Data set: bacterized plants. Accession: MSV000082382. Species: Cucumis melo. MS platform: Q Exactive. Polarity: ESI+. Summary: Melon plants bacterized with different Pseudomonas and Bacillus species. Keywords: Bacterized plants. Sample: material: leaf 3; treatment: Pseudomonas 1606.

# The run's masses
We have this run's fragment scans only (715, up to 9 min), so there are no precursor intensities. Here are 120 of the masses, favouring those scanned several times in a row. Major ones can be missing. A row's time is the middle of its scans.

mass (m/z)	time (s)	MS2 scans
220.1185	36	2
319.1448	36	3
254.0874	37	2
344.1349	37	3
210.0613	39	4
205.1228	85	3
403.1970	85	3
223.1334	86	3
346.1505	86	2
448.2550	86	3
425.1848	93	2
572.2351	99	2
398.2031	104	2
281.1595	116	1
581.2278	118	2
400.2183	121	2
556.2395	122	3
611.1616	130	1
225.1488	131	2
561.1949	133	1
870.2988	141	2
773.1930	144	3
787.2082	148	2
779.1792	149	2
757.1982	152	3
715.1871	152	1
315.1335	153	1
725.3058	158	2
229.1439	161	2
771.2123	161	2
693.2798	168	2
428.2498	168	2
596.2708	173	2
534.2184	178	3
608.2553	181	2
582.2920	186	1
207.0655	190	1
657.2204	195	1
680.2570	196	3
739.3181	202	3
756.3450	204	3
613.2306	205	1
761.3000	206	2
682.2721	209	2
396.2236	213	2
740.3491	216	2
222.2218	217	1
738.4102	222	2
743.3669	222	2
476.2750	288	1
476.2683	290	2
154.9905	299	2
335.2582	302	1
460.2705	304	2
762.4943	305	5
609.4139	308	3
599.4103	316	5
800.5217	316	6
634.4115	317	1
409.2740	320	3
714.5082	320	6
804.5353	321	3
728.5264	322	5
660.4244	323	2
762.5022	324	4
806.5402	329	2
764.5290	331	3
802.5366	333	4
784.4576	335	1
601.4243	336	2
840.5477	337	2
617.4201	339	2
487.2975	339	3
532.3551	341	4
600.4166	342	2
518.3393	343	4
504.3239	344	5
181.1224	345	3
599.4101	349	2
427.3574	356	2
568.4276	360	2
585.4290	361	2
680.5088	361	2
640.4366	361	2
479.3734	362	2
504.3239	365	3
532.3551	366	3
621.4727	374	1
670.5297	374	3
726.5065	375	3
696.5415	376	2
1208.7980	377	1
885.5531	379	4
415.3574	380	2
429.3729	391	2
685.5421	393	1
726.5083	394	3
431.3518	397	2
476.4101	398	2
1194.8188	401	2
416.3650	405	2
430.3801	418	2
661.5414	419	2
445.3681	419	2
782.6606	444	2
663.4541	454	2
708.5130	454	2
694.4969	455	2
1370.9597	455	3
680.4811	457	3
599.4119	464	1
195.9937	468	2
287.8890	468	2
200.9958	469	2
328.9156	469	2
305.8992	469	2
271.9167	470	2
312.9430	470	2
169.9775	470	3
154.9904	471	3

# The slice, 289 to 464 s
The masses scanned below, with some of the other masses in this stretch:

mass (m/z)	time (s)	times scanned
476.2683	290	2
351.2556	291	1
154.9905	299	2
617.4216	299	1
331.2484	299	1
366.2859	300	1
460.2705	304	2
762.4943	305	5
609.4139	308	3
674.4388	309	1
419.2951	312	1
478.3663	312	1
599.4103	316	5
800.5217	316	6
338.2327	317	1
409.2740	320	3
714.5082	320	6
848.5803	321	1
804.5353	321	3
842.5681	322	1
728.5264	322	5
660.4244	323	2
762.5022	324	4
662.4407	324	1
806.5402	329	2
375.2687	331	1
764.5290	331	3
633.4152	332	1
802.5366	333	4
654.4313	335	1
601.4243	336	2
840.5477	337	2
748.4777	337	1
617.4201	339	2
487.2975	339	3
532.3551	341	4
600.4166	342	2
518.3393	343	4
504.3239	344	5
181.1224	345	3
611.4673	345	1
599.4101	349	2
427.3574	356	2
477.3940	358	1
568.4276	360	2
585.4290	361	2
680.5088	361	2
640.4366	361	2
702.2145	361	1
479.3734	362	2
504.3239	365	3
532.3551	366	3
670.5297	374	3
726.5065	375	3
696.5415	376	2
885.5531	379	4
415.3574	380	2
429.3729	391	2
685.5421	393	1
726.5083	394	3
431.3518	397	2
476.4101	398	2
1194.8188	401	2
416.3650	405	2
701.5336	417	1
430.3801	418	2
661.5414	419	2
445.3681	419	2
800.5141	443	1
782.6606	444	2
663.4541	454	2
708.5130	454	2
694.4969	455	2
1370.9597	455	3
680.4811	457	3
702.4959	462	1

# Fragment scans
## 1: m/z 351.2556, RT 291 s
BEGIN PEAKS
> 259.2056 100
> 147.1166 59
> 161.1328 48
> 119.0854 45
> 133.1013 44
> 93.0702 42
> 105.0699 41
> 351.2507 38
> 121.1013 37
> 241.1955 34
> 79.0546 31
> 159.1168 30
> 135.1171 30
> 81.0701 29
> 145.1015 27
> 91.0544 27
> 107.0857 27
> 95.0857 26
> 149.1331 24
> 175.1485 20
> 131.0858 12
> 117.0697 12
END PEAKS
Tentatively the lipid MG 18:4 (C21H34O4, [M+H]+). Confidence 0.70.
Assigned peaks:
  351.2507 C21H35O4+ precursor
  259.2056 C18H27O+
  241.1955 C18H25+
  175.1485 C13H19+
  161.1328 C12H17+
  159.1168 C12H15+
  149.1331 C11H17+
  147.1166 C11H15+
  145.1015 C11H13+
  135.1171 C10H15+
  133.1013 C10H13+
  131.0858 C10H11+
  121.1013 C9H13+
  119.0854 C9H11+
  117.0697 C9H9+
  107.0857 C8H11+
  105.0699 C8H9+
  95.0857 C7H11+
  93.0702 C7H9+
  91.0544 C7H7+
  81.0701 C6H9+
  79.0546 C6H7+

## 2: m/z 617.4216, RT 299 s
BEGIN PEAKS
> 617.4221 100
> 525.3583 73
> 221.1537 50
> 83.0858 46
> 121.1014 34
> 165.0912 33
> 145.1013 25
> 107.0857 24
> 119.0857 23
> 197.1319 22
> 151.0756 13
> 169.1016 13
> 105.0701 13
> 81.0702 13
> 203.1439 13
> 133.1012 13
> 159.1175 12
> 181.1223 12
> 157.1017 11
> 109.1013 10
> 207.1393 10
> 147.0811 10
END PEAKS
C40H57O5+; most likely C40H56O5 as [M+H]+. No structure assigned. Confidence 0.84.
Assigned peaks:
  617.4221 C40H57O5+ precursor
  525.3583 C33H49O5+
  221.1537 C14H21O2+
  203.1439 C14H19O+
  197.1319 C15H17+
  181.1223 C11H17O2+
  169.1016 C13H13+
  165.0912 C10H13O2+
  159.1175 C12H15+
  157.1017 C12H13+
  151.0756 C9H11O2+
  147.0811 C10H11O+
  145.1013 C11H13+
  133.1012 C10H13+
  121.1014 C9H13+
  119.0857 C9H11+
  109.1013 C8H13+
  107.0857 C8H11+
  105.0701 C8H9+
  83.0858 C6H11+
  81.0702 C6H9+

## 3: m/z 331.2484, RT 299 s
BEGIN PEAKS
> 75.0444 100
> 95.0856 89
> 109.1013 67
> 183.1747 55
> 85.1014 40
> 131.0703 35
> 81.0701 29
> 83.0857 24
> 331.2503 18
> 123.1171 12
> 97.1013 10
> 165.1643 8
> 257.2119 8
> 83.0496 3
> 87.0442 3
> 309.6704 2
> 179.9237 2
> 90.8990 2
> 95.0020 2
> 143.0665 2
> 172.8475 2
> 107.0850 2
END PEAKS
The ion is C18H35O5+. Confidence 0.98.
Possible structures for C18H36O6 [M+H-H2O]+ (probability):
  [3-(2,3-dihydroxypropoxy)-2-hydroxypropyl] dodecanoate, CCCCCCCCCCCC(=O)OCC(O)COCC(O)CO: 0.15
  something else: 0.85
Assigned peaks:
  331.2503 C18H35O5+ precursor
  257.2119 C15H29O3+
  183.1747 C12H23O+
  165.1643 C12H21+
  131.0703 C6H11O3+
  123.1171 C9H15+
  109.1013 C8H13+
  97.1013 C7H13+
  95.0856 C7H11+
  85.1014 C6H13+
  83.0857 C6H11+
  81.0701 C6H9+
  75.0444 C3H7O2+

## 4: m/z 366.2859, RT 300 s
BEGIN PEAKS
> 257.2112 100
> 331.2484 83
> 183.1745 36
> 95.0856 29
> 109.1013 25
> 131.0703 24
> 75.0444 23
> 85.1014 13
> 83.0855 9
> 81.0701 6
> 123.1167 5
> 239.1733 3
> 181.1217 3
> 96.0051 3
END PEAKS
C18H40NO6+; most likely C18H36O6 as [M+NH4]+. No structure assigned. Confidence 1.00. Class: Glycerolipids.
Possible structures for C18H36O6 [M+NH4]+ (probability):
  [3-(2,3-dihydroxypropoxy)-2-hydroxypropyl] dodecanoate, CCCCCCCCCCCC(=O)OCC(O)COCC(O)CO: 0.46
  [2-(2,3-dihydroxypropoxy)-3-hydroxypropyl] dodecanoate, CCCCCCCCCCCC(=O)OCC(CO)OCC(O)CO: 0.04
  something else: 0.50
Assigned peaks:
  331.2484 C18H35O5+
  257.2112 C15H29O3+
  183.1745 C12H23O+
  131.0703 C6H11O3+
  123.1167 C9H15+
  109.1013 C8H13+
  95.0856 C7H11+
  85.1014 C6H13+
  83.0855 C6H11+
  81.0701 C6H9+
  75.0444 C3H7O2+

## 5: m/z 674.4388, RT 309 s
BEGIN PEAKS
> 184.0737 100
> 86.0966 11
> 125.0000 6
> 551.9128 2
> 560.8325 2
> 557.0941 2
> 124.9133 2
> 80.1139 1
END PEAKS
Ion formula probably C35H65NO9P+. Confidence 0.90.
Assigned peaks:
  184.0737 C5H15NO4P+
  125.0000 C2H6O4P+
  86.0966 C5H12N+

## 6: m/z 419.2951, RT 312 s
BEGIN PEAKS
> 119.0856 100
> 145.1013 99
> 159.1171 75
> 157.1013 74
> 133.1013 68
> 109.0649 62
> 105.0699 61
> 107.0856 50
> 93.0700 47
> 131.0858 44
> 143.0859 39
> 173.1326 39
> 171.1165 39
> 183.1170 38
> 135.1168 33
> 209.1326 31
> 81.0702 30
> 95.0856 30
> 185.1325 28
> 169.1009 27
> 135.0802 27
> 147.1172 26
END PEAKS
Ion formula probably C29H39O2+. Confidence 0.64.
Assigned peaks:
  209.1326 C16H17+
  185.1325 C14H17+
  183.1170 C14H15+
  173.1326 C13H17+
  171.1165 C13H15+
  169.1009 C13H13+
  159.1171 C12H15+
  157.1013 C12H13+
  147.1172 C11H15+
  145.1013 C11H13+
  143.0859 C11H11+
  135.1168 C10H15+
  135.0802 C9H11O+
  133.1013 C10H13+
  131.0858 C10H11+
  119.0856 C9H11+
  109.0649 C7H9O+
  107.0856 C8H11+
  105.0699 C8H9+
  95.0856 C7H11+
  93.0700 C7H9+
  81.0702 C6H9+

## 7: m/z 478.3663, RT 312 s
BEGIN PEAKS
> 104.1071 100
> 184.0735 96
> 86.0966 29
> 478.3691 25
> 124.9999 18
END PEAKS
The ion is C25H53NO5P+. Confidence 0.99.
Assigned peaks:
  478.3691 C25H53NO5P+ precursor
  184.0735 C5H15NO4P+
  124.9999 C2H6O4P+
  104.1071 C5H14NO+
  86.0966 C5H12N+

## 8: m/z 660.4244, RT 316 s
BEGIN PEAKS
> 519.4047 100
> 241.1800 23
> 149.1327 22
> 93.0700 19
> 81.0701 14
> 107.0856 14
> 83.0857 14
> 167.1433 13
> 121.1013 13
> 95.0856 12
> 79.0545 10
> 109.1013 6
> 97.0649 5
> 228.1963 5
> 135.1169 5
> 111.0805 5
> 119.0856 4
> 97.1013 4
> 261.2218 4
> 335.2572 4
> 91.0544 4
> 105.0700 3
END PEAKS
The ion is C34H63NO9P+. Confidence 0.92.
Assigned peaks:
  519.4047 C32H55O5+
  241.1800 C14H25O3+
  228.1963 C13H26NO2+
  167.1433 C11H19O+
  149.1327 C11H17+
  135.1169 C10H15+
  121.1013 C9H13+
  119.0856 C9H11+
  111.0805 C7H11O+
  109.1013 C8H13+
  107.0856 C8H11+
  97.1013 C7H13+
  97.0649 C6H9O+
  95.0856 C7H11+
  93.0700 C7H9+
  83.0857 C6H11+
  81.0701 C6H9+
  79.0545 C6H7+

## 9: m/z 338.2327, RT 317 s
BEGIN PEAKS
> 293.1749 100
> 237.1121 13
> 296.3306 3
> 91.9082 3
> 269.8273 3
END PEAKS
The ion is C19H32NO4+. Confidence 0.98.
Assigned peaks:
  293.1749 C17H25O4+
  237.1121 C13H17O4+

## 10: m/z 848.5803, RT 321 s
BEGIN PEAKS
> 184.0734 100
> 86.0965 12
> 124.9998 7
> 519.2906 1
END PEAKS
C48H83NO9P+; most likely C48H82NO9P as [M+H]+. No structure assigned. Confidence 0.94. Class: Glycerophospholipids.
Assigned peaks:
  184.0734 C5H15NO4P+
  124.9998 C2H6O4P+
  86.0965 C5H12N+

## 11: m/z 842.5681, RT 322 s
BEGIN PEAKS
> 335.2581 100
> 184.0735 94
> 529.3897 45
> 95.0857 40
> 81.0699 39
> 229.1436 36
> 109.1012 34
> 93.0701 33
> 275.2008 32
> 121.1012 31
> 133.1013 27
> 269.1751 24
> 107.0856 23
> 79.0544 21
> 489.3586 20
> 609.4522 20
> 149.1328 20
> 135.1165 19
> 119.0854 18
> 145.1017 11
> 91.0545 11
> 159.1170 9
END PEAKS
The ion is best explained as C49H81NO8P+.
Assigned peaks:
  529.3897 C33H53O5+
  489.3586 C30H49O5+
  335.2581 C21H35O3+
  275.2008 C18H27O2+
  269.1751 C15H25O4+
  229.1436 C12H21O4+
  184.0735 C5H15NO4P+
  159.1170 C12H15+
  149.1328 C11H17+
  145.1017 C11H13+
  135.1165 C10H15+
  133.1013 C10H13+
  121.1012 C9H13+
  119.0854 C9H11+
  109.1012 C8H13+
  107.0856 C8H11+
  95.0857 C7H11+
  93.0701 C7H9+
  91.0545 C7H7+
  81.0699 C6H9+
  79.0544 C6H7+

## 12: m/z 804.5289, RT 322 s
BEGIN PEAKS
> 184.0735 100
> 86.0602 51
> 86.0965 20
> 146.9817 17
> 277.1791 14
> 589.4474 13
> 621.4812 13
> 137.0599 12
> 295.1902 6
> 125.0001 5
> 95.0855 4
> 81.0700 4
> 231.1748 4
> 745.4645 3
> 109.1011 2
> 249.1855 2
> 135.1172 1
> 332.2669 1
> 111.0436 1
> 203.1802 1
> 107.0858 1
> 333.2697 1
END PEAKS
Low-mass fragments fit 86.0965 C5H12N+, 86.0602 C4H8NO+.

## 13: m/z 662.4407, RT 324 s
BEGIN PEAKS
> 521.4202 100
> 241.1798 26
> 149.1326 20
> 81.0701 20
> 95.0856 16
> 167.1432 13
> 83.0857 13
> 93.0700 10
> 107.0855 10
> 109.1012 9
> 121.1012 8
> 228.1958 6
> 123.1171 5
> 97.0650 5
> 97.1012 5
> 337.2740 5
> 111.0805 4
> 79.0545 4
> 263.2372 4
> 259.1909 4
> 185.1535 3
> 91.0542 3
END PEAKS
The ion is C34H65NO9P+. Confidence 0.97.
Assigned peaks:
  521.4202 C32H57O5+
  337.2740 C21H37O3+
  241.1798 C14H25O3+
  228.1958 C13H26NO2+
  167.1432 C11H19O+
  149.1326 C11H17+
  123.1171 C9H15+
  121.1012 C9H13+
  111.0805 C7H11O+
  109.1012 C8H13+
  107.0855 C8H11+
  97.1012 C7H13+
  97.0650 C6H9O+
  95.0856 C7H11+
  93.0700 C7H9+
  83.0857 C6H11+
  81.0701 C6H9+
  79.0545 C6H7+

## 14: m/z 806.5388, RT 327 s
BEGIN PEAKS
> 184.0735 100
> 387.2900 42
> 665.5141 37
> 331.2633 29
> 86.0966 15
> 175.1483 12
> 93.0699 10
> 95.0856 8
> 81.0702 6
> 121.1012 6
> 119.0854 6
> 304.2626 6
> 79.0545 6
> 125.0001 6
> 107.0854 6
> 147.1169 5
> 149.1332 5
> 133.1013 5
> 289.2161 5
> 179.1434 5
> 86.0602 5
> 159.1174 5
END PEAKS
Low-mass fragments fit 149.1332 C11H17+, 147.1169 C11H15+, 133.1013 C10H13+, 121.1012 C9H13+, 119.0854 C9H11+, 107.0854 C8H11+, 95.0856 C7H11+, 93.0699 C7H9+, 86.0966 C5H12N+, 81.0702 C6H9+, 79.0545 C6H7+.

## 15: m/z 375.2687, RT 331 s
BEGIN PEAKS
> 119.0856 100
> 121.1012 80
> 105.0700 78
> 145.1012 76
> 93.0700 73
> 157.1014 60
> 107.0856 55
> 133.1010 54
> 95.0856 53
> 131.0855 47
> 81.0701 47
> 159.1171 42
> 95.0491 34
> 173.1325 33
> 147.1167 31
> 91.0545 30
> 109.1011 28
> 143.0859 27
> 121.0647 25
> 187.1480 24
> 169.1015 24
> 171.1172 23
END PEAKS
Ion formula probably C27H35O+. Confidence 0.74.
Assigned peaks:
  187.1480 C14H19+
  173.1325 C13H17+
  171.1172 C13H15+
  169.1015 C13H13+
  159.1171 C12H15+
  157.1014 C12H13+
  147.1167 C11H15+
  145.1012 C11H13+
  143.0859 C11H11+
  133.1010 C10H13+
  131.0855 C10H11+
  121.1012 C9H13+
  121.0647 C8H9O+
  119.0856 C9H11+
  109.1011 C8H13+
  107.0856 C8H11+
  105.0700 C8H9+
  95.0856 C7H11+
  95.0491 C6H7O+
  93.0700 C7H9+
  91.0545 C7H7+
  81.0701 C6H9+

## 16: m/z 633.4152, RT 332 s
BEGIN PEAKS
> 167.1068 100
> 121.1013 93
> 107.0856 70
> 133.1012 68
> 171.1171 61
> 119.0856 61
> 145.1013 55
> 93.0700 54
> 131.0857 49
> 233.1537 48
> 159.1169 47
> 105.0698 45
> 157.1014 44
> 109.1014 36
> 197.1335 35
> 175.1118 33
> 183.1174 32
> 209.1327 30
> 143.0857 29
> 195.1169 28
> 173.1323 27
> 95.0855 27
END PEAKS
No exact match. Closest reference: Nostoxanthin, CC(C=CC=C(C)C=CC1=C(C)CC(O)C(O)C1(C)C)=CC=CC=C(C)C=CC=C(C)C=CC1=C(C)CC(O)C(O)C1(C)C ([M+H]+ 601.4251), shifted by +31.9898 (+O2). Formula C40H56O6, [M+H]+. The formula is firmer than the structure.
Assigned peaks:
  209.1327 C16H17+
  197.1335 C15H17+
  195.1169 C15H15+
  183.1174 C14H15+
  173.1323 C13H17+
  171.1171 C13H15+
  167.1068 C10H15O2+
  159.1169 C12H15+
  157.1014 C12H13+
  145.1013 C11H13+
  143.0857 C11H11+
  133.1012 C10H13+
  131.0857 C10H11+
  121.1013 C9H13+
  119.0856 C9H11+
  109.1014 C8H13+
  107.0856 C8H11+
  105.0698 C8H9+
  95.0855 C7H11+
  93.0700 C7H9+

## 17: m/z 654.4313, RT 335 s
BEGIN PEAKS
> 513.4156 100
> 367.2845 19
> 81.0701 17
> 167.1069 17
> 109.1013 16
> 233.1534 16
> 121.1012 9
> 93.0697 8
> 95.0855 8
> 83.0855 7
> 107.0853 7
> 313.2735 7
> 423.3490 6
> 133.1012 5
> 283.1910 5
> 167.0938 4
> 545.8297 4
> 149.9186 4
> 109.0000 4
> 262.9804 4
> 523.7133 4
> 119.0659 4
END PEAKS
Low-mass fragments fit 121.1012 C9H13+, 109.1013 C8H13+, 107.0853 C8H11+, 95.0855 C7H11+, 93.0697 C7H9+, 83.0855 C6H11+, 81.0701 C6H9+. Formula candidates: C34H60N3O9+, score 0.14; C32H65NO10P+, score 0.11.

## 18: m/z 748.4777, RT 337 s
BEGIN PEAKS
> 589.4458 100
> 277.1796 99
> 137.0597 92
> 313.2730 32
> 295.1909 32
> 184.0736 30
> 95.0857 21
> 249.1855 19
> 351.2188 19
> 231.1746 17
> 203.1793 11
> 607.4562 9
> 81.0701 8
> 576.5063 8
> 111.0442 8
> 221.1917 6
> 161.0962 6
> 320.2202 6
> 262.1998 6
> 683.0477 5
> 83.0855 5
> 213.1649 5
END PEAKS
Ion formula probably C38H71NO11P+. Confidence 0.52.
Assigned peaks:
  607.4562 C36H63O7+
  589.4458 C36H61O6+
  313.2730 C19H37O3+
  295.1909 C17H27O4+
  277.1796 C17H25O3+
  249.1855 C16H25O2+
  231.1746 C16H23O+
  213.1649 C16H21+
  203.1793 C15H23+
  184.0736 C5H15NO4P+
  161.0962 C11H13O+
  137.0597 C8H9O2+
  111.0442 C6H7O2+
  95.0857 C7H11+
  83.0855 C6H11+
  81.0701 C6H9+

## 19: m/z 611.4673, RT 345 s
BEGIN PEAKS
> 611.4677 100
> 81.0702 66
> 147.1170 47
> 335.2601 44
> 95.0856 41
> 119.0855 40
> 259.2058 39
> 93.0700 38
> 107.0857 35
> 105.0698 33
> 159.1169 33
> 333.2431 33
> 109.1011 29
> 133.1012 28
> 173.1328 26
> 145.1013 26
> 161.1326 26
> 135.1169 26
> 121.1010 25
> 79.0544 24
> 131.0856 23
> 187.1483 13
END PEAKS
The ion is C39H63O5+. Confidence 0.99.
Assigned peaks:
  611.4677 C39H63O5+ precursor
  335.2601 C21H35O3+
  333.2431 C21H33O3+
  259.2058 C18H27O+
  187.1483 C14H19+
  173.1328 C13H17+
  161.1326 C12H17+
  159.1169 C12H15+
  147.1170 C11H15+
  145.1013 C11H13+
  135.1169 C10H15+
  133.1012 C10H13+
  131.0856 C10H11+
  121.1010 C9H13+
  119.0855 C9H11+
  109.1011 C8H13+
  107.0857 C8H11+
  105.0698 C8H9+
  95.0856 C7H11+
  93.0700 C7H9+
  81.0702 C6H9+
  79.0544 C6H7+

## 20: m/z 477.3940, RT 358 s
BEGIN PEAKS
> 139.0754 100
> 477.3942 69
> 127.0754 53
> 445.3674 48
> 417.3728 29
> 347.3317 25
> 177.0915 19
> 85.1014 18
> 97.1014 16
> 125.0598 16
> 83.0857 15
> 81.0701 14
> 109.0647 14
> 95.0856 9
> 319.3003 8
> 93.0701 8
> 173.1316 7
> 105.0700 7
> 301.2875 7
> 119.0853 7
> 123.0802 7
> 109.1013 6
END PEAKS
The ion is C30H53O4+. Confidence 0.99.
Assigned peaks:
  477.3942 C30H53O4+ precursor
  445.3674 C29H49O3+
  417.3728 C28H49O2+
  347.3317 C24H43O+
  319.3003 C22H39O+
  177.0915 C11H13O2+
  139.0754 C8H11O2+
  127.0754 C7H11O2+
  125.0598 C7H9O2+
  123.0802 C8H11O+
  119.0853 C9H11+
  109.1013 C8H13+
  109.0647 C7H9O+
  105.0700 C8H9+
  97.1014 C7H13+
  95.0856 C7H11+
  93.0701 C7H9+
  85.1014 C6H13+
  83.0857 C6H11+
  81.0701 C6H9+

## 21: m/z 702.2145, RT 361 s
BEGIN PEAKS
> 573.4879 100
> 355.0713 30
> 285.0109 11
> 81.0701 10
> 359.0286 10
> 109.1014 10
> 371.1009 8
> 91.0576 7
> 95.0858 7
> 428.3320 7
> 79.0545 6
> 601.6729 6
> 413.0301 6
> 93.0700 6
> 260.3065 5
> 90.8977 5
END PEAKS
Reads as siloxane background ion. This scan alone may not settle the call. Confidence 0.93.

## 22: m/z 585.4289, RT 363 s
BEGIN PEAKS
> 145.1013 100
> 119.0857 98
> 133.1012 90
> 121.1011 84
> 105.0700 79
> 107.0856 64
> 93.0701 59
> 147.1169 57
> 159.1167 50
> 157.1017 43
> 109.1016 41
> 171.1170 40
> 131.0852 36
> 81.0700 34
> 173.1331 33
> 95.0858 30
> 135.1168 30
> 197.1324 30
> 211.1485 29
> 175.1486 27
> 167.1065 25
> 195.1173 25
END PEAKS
Tentatively Antheraxanthin, CC(C=CC=C(C)C=CC1=C(C)CC(O)CC1(C)C)=CC=CC=C(C)C=CC=C(C)C=CC12OC1(C)CC(O)CC2(C)C (C40H56O3, [M+H]+). Confidence 0.52. Class: Prenol lipids.
Possible structures for C40H56O3 [M+H]+ (probability):
  Antheraxanthin, CC(C=CC=C(C)C=CC1=C(C)CC(O)CC1(C)C)=CC=CC=C(C)C=CC=C(C)C=CC12OC1(C)CC(O)CC2(C)C: 0.52
  Flavoxanthin, CC(C=CC=C(C)C=CC1C(C)=CC(O)CC1(C)C)=CC=CC=C(C)C=CC=C(C)C1C=C2C(C)(C)CC(O)CC2(C)O1: 0.14
  CC(C=CC=C(C)C=CC1C(C)=CC(O)CC1(C)C)=CC=CC=C(C)C=CC=C(C)C=CC1(O)C(C)=CC(O)CC1(C)C: 0.07
  something else: 0.27
Assigned peaks:
  211.1485 C16H19+
  197.1324 C15H17+
  195.1173 C15H15+
  175.1486 C13H19+
  173.1331 C13H17+
  171.1170 C13H15+
  167.1065 C10H15O2+
  159.1167 C12H15+
  157.1017 C12H13+
  147.1169 C11H15+
  145.1013 C11H13+
  135.1168 C10H15+
  133.1012 C10H13+
  131.0852 C10H11+
  121.1011 C9H13+
  119.0857 C9H11+
  109.1016 C8H13+
  107.0856 C8H11+
  105.0700 C8H9+
  95.0858 C7H11+
  93.0701 C7H9+
  81.0700 C6H9+

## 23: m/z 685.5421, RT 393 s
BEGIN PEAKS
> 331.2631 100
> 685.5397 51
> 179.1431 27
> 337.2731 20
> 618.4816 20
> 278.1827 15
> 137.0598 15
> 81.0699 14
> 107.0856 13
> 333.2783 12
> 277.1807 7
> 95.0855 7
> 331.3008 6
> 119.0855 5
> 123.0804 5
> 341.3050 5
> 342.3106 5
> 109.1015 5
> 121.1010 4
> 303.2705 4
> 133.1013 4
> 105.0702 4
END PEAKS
Low-mass fragments fit 119.0855 C9H11+, 107.0856 C8H11+, 95.0855 C7H11+, 81.0699 C6H9+.

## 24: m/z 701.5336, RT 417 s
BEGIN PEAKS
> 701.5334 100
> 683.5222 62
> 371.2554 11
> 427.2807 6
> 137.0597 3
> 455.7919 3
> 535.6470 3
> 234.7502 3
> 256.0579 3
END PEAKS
Ion formula probably C41H74NaO7+.
Assigned peaks:
  701.5334 C41H74NaO7+ precursor
  683.5222 C41H72NaO6+
  427.2807 C25H40NaO4+
  371.2554 C22H36NaO3+
  137.0597 C8H9O2+

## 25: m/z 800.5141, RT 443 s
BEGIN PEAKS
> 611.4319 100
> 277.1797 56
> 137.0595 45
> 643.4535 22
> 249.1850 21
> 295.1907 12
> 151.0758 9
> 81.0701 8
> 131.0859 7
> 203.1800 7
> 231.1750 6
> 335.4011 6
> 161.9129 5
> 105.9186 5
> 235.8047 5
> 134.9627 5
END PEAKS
Low-mass fragments fit 131.0859 C10H11+, 81.0701 C6H9+.

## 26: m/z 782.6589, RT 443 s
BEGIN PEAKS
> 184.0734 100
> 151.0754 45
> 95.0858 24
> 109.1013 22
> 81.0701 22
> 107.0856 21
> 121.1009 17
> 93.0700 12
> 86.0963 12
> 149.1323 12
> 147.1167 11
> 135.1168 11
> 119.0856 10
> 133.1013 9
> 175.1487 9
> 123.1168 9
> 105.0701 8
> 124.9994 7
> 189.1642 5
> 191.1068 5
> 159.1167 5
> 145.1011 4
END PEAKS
Low-mass fragments fit 149.1323 C11H17+, 147.1167 C11H15+, 135.1168 C10H15+, 133.1013 C10H13+, 123.1168 C9H15+, 121.1009 C9H13+, 119.0856 C9H11+, 109.1013 C8H13+, 107.0856 C8H11+, 105.0701 C8H9+, 95.0858 C7H11+, 93.0700 C7H9+, 86.0963 C5H12N+, 81.0701 C6H9+.

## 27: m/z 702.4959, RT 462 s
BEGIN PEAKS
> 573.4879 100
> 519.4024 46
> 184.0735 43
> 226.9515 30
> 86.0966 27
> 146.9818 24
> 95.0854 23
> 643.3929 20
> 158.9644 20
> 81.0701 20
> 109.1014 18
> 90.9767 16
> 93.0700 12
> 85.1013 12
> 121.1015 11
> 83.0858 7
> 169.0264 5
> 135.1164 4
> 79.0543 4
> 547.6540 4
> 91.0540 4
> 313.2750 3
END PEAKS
Low-mass fragments fit 121.1015 C9H13+, 109.1014 C8H13+, 95.0854 C7H11+, 93.0700 C7H9+, 86.0966 C5H12N+, 85.1013 C6H13+, 83.0858 C6H11+, 81.0701 C6H9+.

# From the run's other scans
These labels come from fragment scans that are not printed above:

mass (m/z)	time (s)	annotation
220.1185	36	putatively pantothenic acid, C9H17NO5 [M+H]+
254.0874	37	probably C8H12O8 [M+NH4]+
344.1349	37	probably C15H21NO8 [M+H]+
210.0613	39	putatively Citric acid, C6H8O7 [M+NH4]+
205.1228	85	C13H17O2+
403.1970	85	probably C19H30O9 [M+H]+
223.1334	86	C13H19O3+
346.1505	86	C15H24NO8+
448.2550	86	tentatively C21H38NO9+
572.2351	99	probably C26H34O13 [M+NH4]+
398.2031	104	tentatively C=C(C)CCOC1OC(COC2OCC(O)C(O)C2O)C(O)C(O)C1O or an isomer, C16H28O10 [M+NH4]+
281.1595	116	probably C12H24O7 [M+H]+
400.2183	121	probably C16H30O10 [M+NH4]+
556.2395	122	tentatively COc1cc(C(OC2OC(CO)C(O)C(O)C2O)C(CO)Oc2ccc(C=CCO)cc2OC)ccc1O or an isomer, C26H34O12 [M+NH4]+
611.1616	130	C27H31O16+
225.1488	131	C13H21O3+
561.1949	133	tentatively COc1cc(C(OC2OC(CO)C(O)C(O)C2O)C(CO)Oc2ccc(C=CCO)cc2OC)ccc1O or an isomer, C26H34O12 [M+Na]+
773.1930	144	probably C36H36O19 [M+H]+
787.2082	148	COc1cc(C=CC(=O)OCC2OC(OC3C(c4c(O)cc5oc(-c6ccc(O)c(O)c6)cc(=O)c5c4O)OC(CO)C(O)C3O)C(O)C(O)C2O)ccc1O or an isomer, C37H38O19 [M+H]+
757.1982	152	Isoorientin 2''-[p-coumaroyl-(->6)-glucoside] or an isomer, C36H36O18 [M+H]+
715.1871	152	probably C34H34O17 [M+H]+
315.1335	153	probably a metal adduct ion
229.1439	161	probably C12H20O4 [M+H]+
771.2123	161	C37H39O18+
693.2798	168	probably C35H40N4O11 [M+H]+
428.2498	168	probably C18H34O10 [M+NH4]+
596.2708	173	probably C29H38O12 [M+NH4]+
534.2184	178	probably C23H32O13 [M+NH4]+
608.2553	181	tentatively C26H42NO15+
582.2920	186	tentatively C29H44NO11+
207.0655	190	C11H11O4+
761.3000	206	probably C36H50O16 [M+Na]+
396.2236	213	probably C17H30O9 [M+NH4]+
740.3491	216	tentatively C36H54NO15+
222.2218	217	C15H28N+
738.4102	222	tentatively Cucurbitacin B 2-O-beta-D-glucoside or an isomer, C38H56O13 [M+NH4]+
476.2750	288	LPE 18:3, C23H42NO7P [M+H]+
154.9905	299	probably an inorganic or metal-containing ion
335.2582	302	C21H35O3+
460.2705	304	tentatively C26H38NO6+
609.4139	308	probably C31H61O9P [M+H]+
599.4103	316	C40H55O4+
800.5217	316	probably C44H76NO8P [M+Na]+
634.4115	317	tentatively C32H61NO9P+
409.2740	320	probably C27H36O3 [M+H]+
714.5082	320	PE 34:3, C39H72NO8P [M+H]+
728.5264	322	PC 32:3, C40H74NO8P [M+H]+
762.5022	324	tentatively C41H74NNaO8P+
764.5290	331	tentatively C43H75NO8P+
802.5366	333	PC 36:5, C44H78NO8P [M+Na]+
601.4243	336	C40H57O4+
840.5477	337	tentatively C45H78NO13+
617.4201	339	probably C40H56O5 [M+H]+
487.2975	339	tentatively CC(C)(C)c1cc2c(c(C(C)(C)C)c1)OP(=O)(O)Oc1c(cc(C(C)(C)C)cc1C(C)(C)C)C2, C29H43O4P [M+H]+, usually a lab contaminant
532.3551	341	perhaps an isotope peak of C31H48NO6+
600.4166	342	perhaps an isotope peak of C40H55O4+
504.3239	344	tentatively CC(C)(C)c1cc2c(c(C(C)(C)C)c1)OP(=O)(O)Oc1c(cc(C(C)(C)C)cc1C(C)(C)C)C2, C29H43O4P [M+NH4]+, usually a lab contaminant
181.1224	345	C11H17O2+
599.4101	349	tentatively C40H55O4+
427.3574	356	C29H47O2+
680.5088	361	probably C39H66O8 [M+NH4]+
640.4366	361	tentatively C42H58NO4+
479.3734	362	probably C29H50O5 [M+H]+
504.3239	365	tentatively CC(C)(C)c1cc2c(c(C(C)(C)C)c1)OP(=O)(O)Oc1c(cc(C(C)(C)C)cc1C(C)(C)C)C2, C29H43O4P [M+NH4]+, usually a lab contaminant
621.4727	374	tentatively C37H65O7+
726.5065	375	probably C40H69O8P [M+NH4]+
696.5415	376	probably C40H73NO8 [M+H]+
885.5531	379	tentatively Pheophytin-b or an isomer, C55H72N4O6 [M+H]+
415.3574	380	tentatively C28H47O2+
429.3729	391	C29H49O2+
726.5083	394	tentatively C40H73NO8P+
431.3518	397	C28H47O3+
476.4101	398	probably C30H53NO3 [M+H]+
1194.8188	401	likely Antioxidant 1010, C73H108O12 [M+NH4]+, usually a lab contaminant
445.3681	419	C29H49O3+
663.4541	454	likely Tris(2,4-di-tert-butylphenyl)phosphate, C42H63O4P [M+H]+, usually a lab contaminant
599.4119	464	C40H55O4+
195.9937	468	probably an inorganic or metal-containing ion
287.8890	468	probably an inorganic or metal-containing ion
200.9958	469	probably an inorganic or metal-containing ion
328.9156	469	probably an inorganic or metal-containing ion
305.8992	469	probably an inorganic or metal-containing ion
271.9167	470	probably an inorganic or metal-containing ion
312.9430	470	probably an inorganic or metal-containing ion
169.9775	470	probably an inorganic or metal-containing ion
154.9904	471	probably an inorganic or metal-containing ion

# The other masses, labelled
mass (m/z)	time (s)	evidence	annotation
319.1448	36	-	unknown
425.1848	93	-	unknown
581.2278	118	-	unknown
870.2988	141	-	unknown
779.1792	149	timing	probably [M+Na]+ of the molecule that gives 757.1982 (C36H36O18)
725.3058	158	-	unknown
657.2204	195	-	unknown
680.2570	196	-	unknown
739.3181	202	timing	probably [M+H]+ of the molecule that gives 761.3000 (C36H50O16)
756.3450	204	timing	probably [M+NH4]+ of the molecule that gives 761.3000 (C36H50O16)
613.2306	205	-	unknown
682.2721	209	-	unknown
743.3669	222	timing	probably [M+Na]+ of the molecule that gives 738.4102 (tentatively Cucurbitacin B 2-O-beta-D-glucoside or an isomer)
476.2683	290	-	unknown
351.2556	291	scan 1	tentatively MG 18:4, C21H34O4 [M+H]+
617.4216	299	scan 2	probably C40H56O5 [M+H]+
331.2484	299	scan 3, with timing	probably [M+H-H2O]+ of the molecule that gives 366.2859 (C18H36O6)
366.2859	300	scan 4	probably C18H36O6 [M+NH4]+
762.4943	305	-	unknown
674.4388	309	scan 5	tentatively C35H65NO9P+
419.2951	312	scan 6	tentatively C29H39O2+
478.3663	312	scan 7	C25H53NO5P+
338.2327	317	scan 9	C19H32NO4+
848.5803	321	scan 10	probably C48H82NO9P [M+H]+
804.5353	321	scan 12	unknown
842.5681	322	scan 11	C49H81NO8P+
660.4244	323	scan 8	C34H63NO9P+
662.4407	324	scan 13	C34H65NO9P+
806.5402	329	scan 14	unknown
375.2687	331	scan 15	tentatively C27H35O+
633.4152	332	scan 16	probably C40H56O6 [M+H]+
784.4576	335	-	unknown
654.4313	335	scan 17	unknown
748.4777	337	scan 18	tentatively C38H71NO11P+
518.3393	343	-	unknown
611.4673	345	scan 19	C39H63O5+
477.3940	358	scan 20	C30H53O4+
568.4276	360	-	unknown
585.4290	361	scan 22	tentatively Antheraxanthin, C40H56O3 [M+H]+
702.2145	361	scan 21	probably a siloxane background ion
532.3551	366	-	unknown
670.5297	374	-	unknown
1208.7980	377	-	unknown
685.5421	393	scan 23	unknown
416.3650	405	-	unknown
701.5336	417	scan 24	tentatively C41H74NaO7+
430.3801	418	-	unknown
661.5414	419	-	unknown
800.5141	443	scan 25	unknown
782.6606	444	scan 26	unknown
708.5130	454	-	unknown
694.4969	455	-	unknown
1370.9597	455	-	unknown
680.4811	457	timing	probably [M+NH4]+ of the molecule that gives 663.4541 (likely Tris(2,4-di-tert-butylphenyl)phosphate), usually a lab contaminant
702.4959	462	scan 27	unknown

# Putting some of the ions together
- At 152 s, 2 masses probably come from one molecule, Isoorientin 2''-[p-coumaroyl-(->6)-glucoside] or an isomer (C36H36O18): 757.1982 [M+H]+ and 779.1792 [M+Na]+.
- At 206 s, 3 masses probably come from one molecule, C36H50O16: 761.3000 [M+Na]+, 739.3181 [M+H]+ and 756.3450 [M+NH4]+.
- At 222 s, 2 masses probably come from one molecule, tentatively Cucurbitacin B 2-O-beta-D-glucoside or an isomer (C38H56O13): 738.4102 [M+NH4]+ and 743.3669 [M+Na]+.
- At 300 s, 2 masses probably come from one molecule, C18H36O6: 366.2859 [M+NH4]+ and 331.2484 [M+H-H2O]+.
- At 454 s, 2 masses probably come from one molecule, likely Tris(2,4-di-tert-butylphenyl)phosphate (C42H63O4P), usually a lab contaminant: 663.4541 [M+H]+ and 680.4811 [M+NH4]+.